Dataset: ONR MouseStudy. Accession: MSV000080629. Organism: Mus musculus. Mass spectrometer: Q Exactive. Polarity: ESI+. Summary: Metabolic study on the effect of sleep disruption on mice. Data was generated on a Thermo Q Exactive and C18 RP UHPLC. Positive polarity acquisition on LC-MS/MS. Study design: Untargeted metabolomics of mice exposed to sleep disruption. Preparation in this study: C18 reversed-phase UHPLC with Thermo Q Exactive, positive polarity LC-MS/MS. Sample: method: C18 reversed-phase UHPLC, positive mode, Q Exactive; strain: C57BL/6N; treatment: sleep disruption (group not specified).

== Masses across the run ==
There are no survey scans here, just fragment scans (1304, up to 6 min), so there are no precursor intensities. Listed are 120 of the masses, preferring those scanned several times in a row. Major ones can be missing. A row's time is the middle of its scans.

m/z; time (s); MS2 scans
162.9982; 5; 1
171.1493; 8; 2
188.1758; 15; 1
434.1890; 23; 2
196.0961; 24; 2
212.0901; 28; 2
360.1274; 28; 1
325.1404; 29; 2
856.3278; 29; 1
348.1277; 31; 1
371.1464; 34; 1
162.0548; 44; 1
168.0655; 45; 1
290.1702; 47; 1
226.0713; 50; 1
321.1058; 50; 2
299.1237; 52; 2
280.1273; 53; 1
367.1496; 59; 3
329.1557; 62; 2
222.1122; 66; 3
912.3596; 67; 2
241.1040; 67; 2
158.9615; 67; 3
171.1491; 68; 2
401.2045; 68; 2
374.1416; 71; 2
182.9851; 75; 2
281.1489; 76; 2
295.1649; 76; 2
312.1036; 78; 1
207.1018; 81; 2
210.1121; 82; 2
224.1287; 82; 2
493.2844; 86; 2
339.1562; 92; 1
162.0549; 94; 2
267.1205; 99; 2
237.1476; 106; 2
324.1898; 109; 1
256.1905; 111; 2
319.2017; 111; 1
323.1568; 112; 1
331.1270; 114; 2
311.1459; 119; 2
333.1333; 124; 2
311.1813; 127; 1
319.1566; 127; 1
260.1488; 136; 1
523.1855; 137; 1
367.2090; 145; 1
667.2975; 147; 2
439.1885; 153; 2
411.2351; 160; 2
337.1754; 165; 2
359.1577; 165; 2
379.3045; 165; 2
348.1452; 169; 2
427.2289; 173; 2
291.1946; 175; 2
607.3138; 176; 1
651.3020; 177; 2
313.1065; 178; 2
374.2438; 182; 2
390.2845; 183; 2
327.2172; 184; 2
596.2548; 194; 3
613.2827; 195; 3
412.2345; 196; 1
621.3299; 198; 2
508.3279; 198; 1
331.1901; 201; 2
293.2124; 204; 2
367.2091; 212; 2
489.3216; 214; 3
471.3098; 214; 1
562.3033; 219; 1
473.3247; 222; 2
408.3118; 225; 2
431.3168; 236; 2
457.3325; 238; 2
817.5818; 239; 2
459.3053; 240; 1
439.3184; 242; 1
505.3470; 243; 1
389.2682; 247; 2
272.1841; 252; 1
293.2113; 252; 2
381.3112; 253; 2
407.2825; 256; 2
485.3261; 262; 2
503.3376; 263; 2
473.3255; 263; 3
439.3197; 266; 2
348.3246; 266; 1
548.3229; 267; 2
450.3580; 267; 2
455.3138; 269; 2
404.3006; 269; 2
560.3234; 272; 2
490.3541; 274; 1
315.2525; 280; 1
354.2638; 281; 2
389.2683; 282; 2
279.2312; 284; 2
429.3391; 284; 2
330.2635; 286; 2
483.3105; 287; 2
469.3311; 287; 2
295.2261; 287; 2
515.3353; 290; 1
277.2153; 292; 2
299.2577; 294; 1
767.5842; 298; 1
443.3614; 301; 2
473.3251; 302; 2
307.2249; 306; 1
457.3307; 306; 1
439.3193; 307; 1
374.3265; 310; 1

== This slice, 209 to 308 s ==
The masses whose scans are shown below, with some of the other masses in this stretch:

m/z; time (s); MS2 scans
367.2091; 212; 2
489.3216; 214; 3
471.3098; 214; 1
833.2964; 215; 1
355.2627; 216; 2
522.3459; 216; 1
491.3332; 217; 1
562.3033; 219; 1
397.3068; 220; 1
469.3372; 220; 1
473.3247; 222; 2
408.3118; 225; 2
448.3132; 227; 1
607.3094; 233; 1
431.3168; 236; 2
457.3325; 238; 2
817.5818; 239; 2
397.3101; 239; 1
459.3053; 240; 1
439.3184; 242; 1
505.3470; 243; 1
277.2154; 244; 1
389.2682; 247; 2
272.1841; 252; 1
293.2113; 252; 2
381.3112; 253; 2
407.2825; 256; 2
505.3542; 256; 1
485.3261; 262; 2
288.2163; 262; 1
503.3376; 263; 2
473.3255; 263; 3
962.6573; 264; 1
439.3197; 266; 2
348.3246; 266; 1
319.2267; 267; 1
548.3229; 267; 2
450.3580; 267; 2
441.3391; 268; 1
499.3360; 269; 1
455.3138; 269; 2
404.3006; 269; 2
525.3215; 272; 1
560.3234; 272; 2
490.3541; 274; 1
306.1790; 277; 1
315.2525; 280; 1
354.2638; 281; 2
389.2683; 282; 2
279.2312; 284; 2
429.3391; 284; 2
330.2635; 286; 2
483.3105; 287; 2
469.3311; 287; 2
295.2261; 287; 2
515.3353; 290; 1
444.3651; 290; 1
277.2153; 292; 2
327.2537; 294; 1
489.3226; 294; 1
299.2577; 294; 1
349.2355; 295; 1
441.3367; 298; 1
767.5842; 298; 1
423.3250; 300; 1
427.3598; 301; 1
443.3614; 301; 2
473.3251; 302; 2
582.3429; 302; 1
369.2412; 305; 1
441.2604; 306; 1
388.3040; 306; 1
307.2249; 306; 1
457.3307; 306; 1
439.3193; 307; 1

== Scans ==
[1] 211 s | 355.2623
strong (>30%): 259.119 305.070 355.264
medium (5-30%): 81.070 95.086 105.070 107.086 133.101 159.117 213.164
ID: Best ion formula, uncertain: C24H35O2+.
Assigned peaks: 81.070 = C6H9+; 95.086 = C7H11+; 105.070 = C8H9+; 107.086 = C8H11+; 159.117 = C12H15+ (C12H20O2 lost); 213.164 = C16H21+ (C8H14O2 lost); 355.264 = C24H35O2+ precursor

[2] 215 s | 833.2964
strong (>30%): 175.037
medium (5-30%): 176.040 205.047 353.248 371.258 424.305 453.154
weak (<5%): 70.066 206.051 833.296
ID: Ion C42H50NaO16+, likely [M+Na]+ of C42H50O16; structure open. A better scan would help confirm this.
Assigned peaks: 175.037 = C8H8NaO3+; 205.047 = C9H10NaO4+; 353.248 = C24H33O2+; 833.296 = C42H50NaO16+ precursor
Chance of each structure for C42H50O16 [M+Na]+: COc1cc(C(O)C(CO)Oc2c(OC)cc(C3OCC4C(c5cc(OC)c(OC(CO)C(O)c6ccc(O)c(OC)c6)c(OC)c5)OCC34)cc2OC)ccc1O (0.16); COc1cc(C(O)C(CO)Oc2ccc(C(O)C(CO)Oc3c(OC)cc(C4OCC5C(c6cc(OC)c(O)c(OC)c6)OCC45)cc3OC)cc2OC)ccc1O (0.04); COc1cc(C(O)C(CO)Oc2c(OC)cc(C(O)C(CO)Oc3c(OC)cc(C4Oc5c(OC)cc(C=CCO)cc5C4CO)cc3OC)cc2OC)ccc1O (0.03); COc1cc(C(O)C(CO)Oc2c(OC)cc(C3OCC4C(c5cc(OC)c(OC(CO)C(O)c6cccc(O)c6OC)c(OC)c5)OCC34)cc2OC)ccc1O (0.03); something else (0.74)

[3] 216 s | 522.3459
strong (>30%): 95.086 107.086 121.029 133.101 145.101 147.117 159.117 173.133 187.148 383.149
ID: Best ion formula, uncertain: C29H48NO7+.
Assigned peaks: 95.086 = C7H11+; 107.086 = C8H11+; 121.029 = C7H5O2+; 145.101 = C11H13+; 147.117 = C11H15+; 159.117 = C12H15+; 173.133 = C13H17+; 187.148 = C14H19+

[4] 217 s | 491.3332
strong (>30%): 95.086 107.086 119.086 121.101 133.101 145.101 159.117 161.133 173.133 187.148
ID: Best ion formula, uncertain: C29H47O6+. Another ion of the same compound would help confirm this.
Assigned peaks: 95.086 = C7H11+; 107.086 = C8H11+; 119.086 = C9H11+; 145.101 = C11H13+; 159.117 = C12H15+; 161.133 = C12H17+; 173.133 = C13H17+; 187.148 = C14H19+

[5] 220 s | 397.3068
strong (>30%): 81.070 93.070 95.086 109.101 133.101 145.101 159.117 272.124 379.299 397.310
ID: Ranked ion formulas (unconfirmed): C22H41N2O4+, score 0.46. Low-mass fragments fit 159.117 C12H15+, 145.101 C11H13+, 109.101 C8H13+, 95.086 C7H11+, 93.070 C7H9+, 81.070 C6H9+.

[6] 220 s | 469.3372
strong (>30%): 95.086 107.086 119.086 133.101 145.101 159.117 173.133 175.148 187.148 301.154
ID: Low-mass fragments fit 173.133 C13H17+, 159.117 C12H15+, 145.101 C11H13+, 119.086 C9H11+, 107.086 C8H11+, 95.086 C7H11+.

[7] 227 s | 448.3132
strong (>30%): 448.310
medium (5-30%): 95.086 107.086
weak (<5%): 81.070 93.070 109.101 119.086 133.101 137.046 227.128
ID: Low-mass fragments fit 119.086 C9H11+, 109.101 C8H13+, 107.086 C8H11+, 95.086 C7H11+, 93.070 C7H9+, 81.070 C6H9+.

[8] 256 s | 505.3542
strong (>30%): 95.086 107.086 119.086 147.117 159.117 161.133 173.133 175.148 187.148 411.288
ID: Low-mass fragments fit 173.133 C13H17+, 161.133 C12H17+, 159.117 C12H15+, 147.117 C11H15+, 119.086 C9H11+, 107.086 C8H11+, 95.086 C7H11+.

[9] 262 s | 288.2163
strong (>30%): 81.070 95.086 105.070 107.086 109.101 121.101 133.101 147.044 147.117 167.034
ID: Ion formula C15H30NO4+; adduct and structure open. A better scan would help confirm this.
Assigned peaks: 81.070 = C6H9+; 95.086 = C7H11+ (C8H19NO4 lost); 105.070 = C8H9+; 107.086 = C8H11+; 109.101 = C8H13+ (C7H17NO4 lost); 147.117 = C11H15+

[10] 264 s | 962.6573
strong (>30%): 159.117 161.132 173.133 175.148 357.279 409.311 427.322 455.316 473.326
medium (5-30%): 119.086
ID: Best ion formula, uncertain: C54H92NO13+.
Assigned peaks: 119.086 = C9H11+; 159.117 = C12H15+; 161.132 = C12H17+; 173.133 = C13H17+; 175.148 = C13H19+; 357.279 = C24H37O2+; 409.311 = C28H41O2+; 427.322 = C28H43O3+; 455.316 = C29H43O4+; 473.326 = C29H45O5+

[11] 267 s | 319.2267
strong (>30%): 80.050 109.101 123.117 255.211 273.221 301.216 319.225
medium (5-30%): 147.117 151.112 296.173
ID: Ion C20H31O3+, likely [M+H]+ of C20H30O3; structure open. Class: Prenol lipids.
Assigned peaks: 109.101 = C8H13+; 123.117 = C9H15+ (C11H16O3 lost); 147.117 = C11H15+ (C9H16O3 lost); 151.112 = C10H15O+ (C10H16O2 lost); 255.211 = C19H27+ (CH2O2 + H2O lost); 273.221 = C19H29O+ (CH2O2 lost); 301.216 = C20H29O2+ (H2O lost); 319.225 = C20H31O3+ precursor
Chance of each structure: Isosteviol, CC12CCC3C(CCC4C(C)(C(=O)O)CCCC34C)(CC1=O)C2 as [M+H]+ (0.12); Steviol, C=C1CC23CCC4C(C)(C(=O)O)CCCC4(C)C2CCC1(O)C3 as [M+H]+ (0.09); C=C1CCC2C(C)(C(=O)O)CCCC2(C)C1CCC(=CCO)CO as [M+H-H2O]+ (0.07); CC(C)C1=CC2(O)CCC3C(C)(C)CCCC34C(=O)OC24CC1 as [M+H]+ (0.05); something else (0.67)

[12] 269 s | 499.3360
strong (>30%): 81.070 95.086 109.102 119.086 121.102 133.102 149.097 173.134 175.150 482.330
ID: Low-mass fragments fit 119.086 C9H11+, 109.102 C8H13+, 95.086 C7H11+, 81.070 C6H9+.

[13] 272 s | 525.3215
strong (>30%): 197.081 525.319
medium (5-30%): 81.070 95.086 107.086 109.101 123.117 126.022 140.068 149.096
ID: Best ion formula, uncertain: C30H46NaO6+.
Assigned peaks: 81.070 = C6H9+; 95.086 = C7H11+; 107.086 = C8H11+; 109.101 = C8H13+; 123.117 = C9H15+; 149.096 = C10H13O+; 197.081 = C10H13O4+; 525.319 = C30H46NaO6+ precursor

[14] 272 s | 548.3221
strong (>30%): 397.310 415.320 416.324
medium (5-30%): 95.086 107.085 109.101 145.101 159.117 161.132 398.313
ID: Best ion formula, uncertain: C27H50NO8S+. A better scan would help confirm this.

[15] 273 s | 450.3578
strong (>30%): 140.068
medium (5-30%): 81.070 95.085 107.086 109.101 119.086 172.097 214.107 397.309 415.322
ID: Best ion formula, uncertain: C27H48NO4+. Much of the strong signal is not assigned to this ion.

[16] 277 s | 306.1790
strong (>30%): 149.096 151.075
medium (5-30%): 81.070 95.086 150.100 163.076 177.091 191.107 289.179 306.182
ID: Best ion formula, uncertain: C16H24N3O3+.
Assigned peaks: 81.070 = C6H9+; 95.086 = C7H11+; 149.096 = C10H13O+ (C6H11N3O2 lost); 151.075 = C9H11O2+ (C7H13N3O lost); 163.076 = C10H11O2+ (C6H13N3O lost); 177.091 = C11H13O2+ (C5H11N3O lost); 191.107 = C12H15O2+ (C4H9N3O lost); 306.182 = C16H24N3O3+ precursor

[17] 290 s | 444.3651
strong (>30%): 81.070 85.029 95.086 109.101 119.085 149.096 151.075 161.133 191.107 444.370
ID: Best ion formula, uncertain: C25H50NO5+. The call may need more than this one scan.
Assigned peaks: 81.070 = C6H9+; 85.029 = C4H5O2+; 95.086 = C7H11+; 109.101 = C8H13+; 119.085 = C9H11+; 149.096 = C10H13O+; 151.075 = C9H11O2+; 161.133 = C12H17+; 191.107 = C12H15O2+; 444.370 = C25H50NO5+ precursor

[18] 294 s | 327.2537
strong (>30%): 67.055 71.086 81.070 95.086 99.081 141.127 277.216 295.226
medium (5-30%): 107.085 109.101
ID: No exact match. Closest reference: FA 18:1;O methyl ester ([M+H-H2O]+ 295.2632), shifted by +31.9898 (+O2). That gives C19H35O4+. Likely change: two more oxygens. The link is tentative.
Assigned peaks: 67.055 = C5H7+; 71.086 = C5H11+; 81.070 = C6H9+; 95.086 = C7H11+; 107.085 = C8H11+; 109.101 = C8H13+; 277.216 = C18H29O2+; 295.226 = C18H31O3+ (CH4O lost)

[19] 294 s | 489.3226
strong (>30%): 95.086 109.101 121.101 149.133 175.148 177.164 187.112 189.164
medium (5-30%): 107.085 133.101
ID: Ion formula C29H45O6+; adduct and structure open.
Assigned peaks: 95.086 = C7H11+; 107.085 = C8H11+; 109.101 = C8H13+; 149.133 = C11H17+; 175.148 = C13H19+; 177.164 = C13H21+; 187.112 = C13H15O+; 189.164 = C14H21+

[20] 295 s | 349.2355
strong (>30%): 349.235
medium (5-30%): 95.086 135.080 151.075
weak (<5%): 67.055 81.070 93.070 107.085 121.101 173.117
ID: Ion C19H34NaO4+, likely [M+Na]+ of C19H34O4; structure open. Another ion of the same compound would help confirm this.
Assigned peaks: 67.055 = C5H7+; 81.070 = C6H9+; 93.070 = C7H9+; 95.086 = C7H11+; 107.085 = C8H11+; 135.080 = C9H11O+; 151.075 = C9H11O2+; 173.117 = C9H17O3+ (C10H17NaO lost); 349.235 = C19H34NaO4+ precursor

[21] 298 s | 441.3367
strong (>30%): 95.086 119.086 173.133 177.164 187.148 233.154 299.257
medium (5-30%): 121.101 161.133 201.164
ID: Ion formula C29H45O3+; adduct and structure open.
Assigned peaks: 95.086 = C7H11+; 119.086 = C9H11+; 161.133 = C12H17+; 173.133 = C13H17+; 177.164 = C13H21+; 187.148 = C14H19+; 201.164 = C15H21+; 233.154 = C15H21O2+; 299.257 = C18H35O3+ (C11H10 lost)

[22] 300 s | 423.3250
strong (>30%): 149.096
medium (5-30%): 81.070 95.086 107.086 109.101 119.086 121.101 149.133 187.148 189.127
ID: Ion formula C29H43O2+; adduct and structure open.
Assigned peaks: 81.070 = C6H9+; 95.086 = C7H11+; 107.086 = C8H11+; 109.101 = C8H13+; 119.086 = C9H11+; 149.096 = C10H13O+; 149.133 = C11H17+; 187.148 = C14H19+; 189.127 = C13H17O+

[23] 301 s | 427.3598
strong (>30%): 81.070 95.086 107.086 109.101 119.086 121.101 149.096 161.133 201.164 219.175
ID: Ion formula C29H47O2+; adduct and structure open. Class: Prenol lipids.
Assigned peaks: 81.070 = C6H9+; 95.086 = C7H11+; 107.086 = C8H11+; 109.101 = C8H13+; 119.086 = C9H11+; 149.096 = C10H13O+; 161.133 = C12H17+; 201.164 = C15H21+; 219.175 = C15H23O+

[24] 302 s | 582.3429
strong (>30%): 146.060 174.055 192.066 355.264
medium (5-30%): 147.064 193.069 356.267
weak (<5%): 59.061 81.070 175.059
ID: Ion C34H48NO7+, likely [M+H]+ of C34H47NO7; structure open.
Assigned peaks: 146.060 = C9H8NO+; 174.055 = C10H8NO2+; 192.066 = C10H10NO3+; 355.264 = C24H35O2+
Chance of each structure for C34H47NO7 [M+H]+: CC(CCC(=O)O)C1CCC2C3C(O)CC4CC(OC(=O)CC5C(=O)Nc6ccccc65)CCC4(C)C3CC(O)C12C (in silico) (0.17); something else (0.83)

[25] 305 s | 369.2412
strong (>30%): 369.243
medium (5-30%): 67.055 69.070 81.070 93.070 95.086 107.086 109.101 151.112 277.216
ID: Best ion formula, uncertain: C24H33O3+. A better scan would help confirm this.
Assigned peaks: 67.055 = C5H7+; 69.070 = C5H9+; 81.070 = C6H9+; 93.070 = C7H9+; 95.086 = C7H11+; 107.086 = C8H11+; 109.101 = C8H13+; 151.112 = C10H15O+; 277.216 = C18H29O2+ (C6H4O lost); 369.243 = C24H33O3+ precursor

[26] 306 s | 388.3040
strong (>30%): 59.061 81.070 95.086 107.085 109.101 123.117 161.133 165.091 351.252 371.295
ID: Ranked ion formulas (unconfirmed): C21H42NO5+, score 0.16. Low-mass fragments fit 161.133 C12H17+, 123.117 C9H15+, 109.101 C8H13+, 107.085 C8H11+, 95.086 C7H11+, 81.070 C6H9+, 59.061 C2H7N2+.

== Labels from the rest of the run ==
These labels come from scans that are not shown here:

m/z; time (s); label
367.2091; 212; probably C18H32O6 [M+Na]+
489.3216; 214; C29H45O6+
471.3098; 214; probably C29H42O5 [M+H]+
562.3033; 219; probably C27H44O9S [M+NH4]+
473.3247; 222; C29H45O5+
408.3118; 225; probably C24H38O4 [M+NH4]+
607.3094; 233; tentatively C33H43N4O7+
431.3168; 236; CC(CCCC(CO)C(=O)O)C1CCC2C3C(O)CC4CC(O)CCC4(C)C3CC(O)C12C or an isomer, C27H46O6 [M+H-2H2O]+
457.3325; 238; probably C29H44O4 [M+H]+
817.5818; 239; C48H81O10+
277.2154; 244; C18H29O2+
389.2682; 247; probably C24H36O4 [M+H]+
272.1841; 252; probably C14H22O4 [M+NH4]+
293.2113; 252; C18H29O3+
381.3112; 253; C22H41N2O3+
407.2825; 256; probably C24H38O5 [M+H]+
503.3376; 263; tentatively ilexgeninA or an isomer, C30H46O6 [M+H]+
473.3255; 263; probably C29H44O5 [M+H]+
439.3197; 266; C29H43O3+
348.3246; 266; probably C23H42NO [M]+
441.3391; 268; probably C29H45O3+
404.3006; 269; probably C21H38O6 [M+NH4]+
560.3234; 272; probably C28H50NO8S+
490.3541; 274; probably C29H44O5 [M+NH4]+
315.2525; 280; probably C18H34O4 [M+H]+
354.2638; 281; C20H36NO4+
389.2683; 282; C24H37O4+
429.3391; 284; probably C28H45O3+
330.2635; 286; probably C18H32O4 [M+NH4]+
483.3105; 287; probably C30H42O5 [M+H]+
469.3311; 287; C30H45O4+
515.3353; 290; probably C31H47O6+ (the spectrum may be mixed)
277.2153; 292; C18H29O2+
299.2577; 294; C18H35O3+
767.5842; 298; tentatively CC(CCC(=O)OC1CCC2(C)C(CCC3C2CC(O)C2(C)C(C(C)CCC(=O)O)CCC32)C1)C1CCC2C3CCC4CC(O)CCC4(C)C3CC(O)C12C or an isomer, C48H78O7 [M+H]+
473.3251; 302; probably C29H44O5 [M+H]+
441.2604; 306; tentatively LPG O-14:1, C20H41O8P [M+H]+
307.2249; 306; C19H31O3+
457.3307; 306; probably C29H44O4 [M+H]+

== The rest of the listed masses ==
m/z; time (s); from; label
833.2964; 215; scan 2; probably C42H50O16 [M+Na]+
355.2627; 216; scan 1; tentatively C24H35O2+
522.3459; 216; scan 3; tentatively C29H48NO7+
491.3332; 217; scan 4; tentatively C29H47O6+
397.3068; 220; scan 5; unlabelled
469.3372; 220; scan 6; unlabelled
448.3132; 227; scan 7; unlabelled
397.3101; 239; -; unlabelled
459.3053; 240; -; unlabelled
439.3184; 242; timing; probably [M+H-H2O]+ of the molecule that gives 457.3325 (C29H44O4)
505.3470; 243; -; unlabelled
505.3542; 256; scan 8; unlabelled
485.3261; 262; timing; probably [M+H-H2O]+ of the molecule that gives 503.3376 (tentatively ilexgeninA or an isomer)
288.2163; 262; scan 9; probably C15H30NO4+
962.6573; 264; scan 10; tentatively C54H92NO13+
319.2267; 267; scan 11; probably C20H30O3 [M+H]+
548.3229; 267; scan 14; tentatively C27H50NO8S+
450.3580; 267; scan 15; tentatively C27H48NO4+ (the spectrum may be mixed)
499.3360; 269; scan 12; unlabelled
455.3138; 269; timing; probably [M+H-H2O]+ of the molecule that gives 490.3541 (C29H44O5)
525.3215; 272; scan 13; tentatively C30H46NaO6+
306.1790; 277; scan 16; tentatively C16H24N3O3+
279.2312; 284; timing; probably [M+H-2H2O]+ of the molecule that gives 315.2525 (C18H34O4)
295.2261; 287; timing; probably [M+H-H2O]+ of the molecule that gives 330.2635 (C18H32O4)
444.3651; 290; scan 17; tentatively C25H50NO5+
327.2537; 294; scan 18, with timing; probably [M+H]+ of the molecule that gives 349.2355 (C19H34O4)
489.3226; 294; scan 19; C29H45O6+
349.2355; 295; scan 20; probably C19H34O4 [M+Na]+
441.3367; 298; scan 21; C29H45O3+
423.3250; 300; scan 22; C29H43O2+
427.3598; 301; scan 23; C29H47O2+
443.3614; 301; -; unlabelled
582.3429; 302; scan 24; probably C34H47NO7 [M+H]+
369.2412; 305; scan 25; tentatively C24H33O3+
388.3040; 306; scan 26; unlabelled
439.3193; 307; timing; probably [M+H-H2O]+ of the molecule that gives 457.3307 (C29H44O4)

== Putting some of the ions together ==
- At 238 s, 2 masses probably come from one molecule, C29H44O4: 457.3325 [M+H]+ and 439.3184 [M+H-H2O]+.
- At 263 s, 2 masses probably come from one molecule, tentatively ilexgeninA or an isomer (C30H46O6): 503.3376 [M+H]+ and 485.3261 [M+H-H2O]+.
- At 274 s, 2 masses probably come from one molecule, C29H44O5: 490.3541 [M+NH4]+ and 455.3138 [M+H-H2O]+.
- At 280 s, 2 masses probably come from one molecule, C18H34O4: 315.2525 [M+H]+ and 279.2312 [M+H-2H2O]+.
- At 286 s, 2 masses probably come from one molecule, C18H32O4: 330.2635 [M+NH4]+ and 295.2261 [M+H-H2O]+.
- At 295 s, 2 masses probably come from one molecule, C19H34O4: 349.2355 [M+Na]+ and 327.2537 [M+H]+.
- At 306 s, 2 masses probably come from one molecule, C29H44O4: 457.3307 [M+H]+ and 439.3193 [M+H-H2O]+.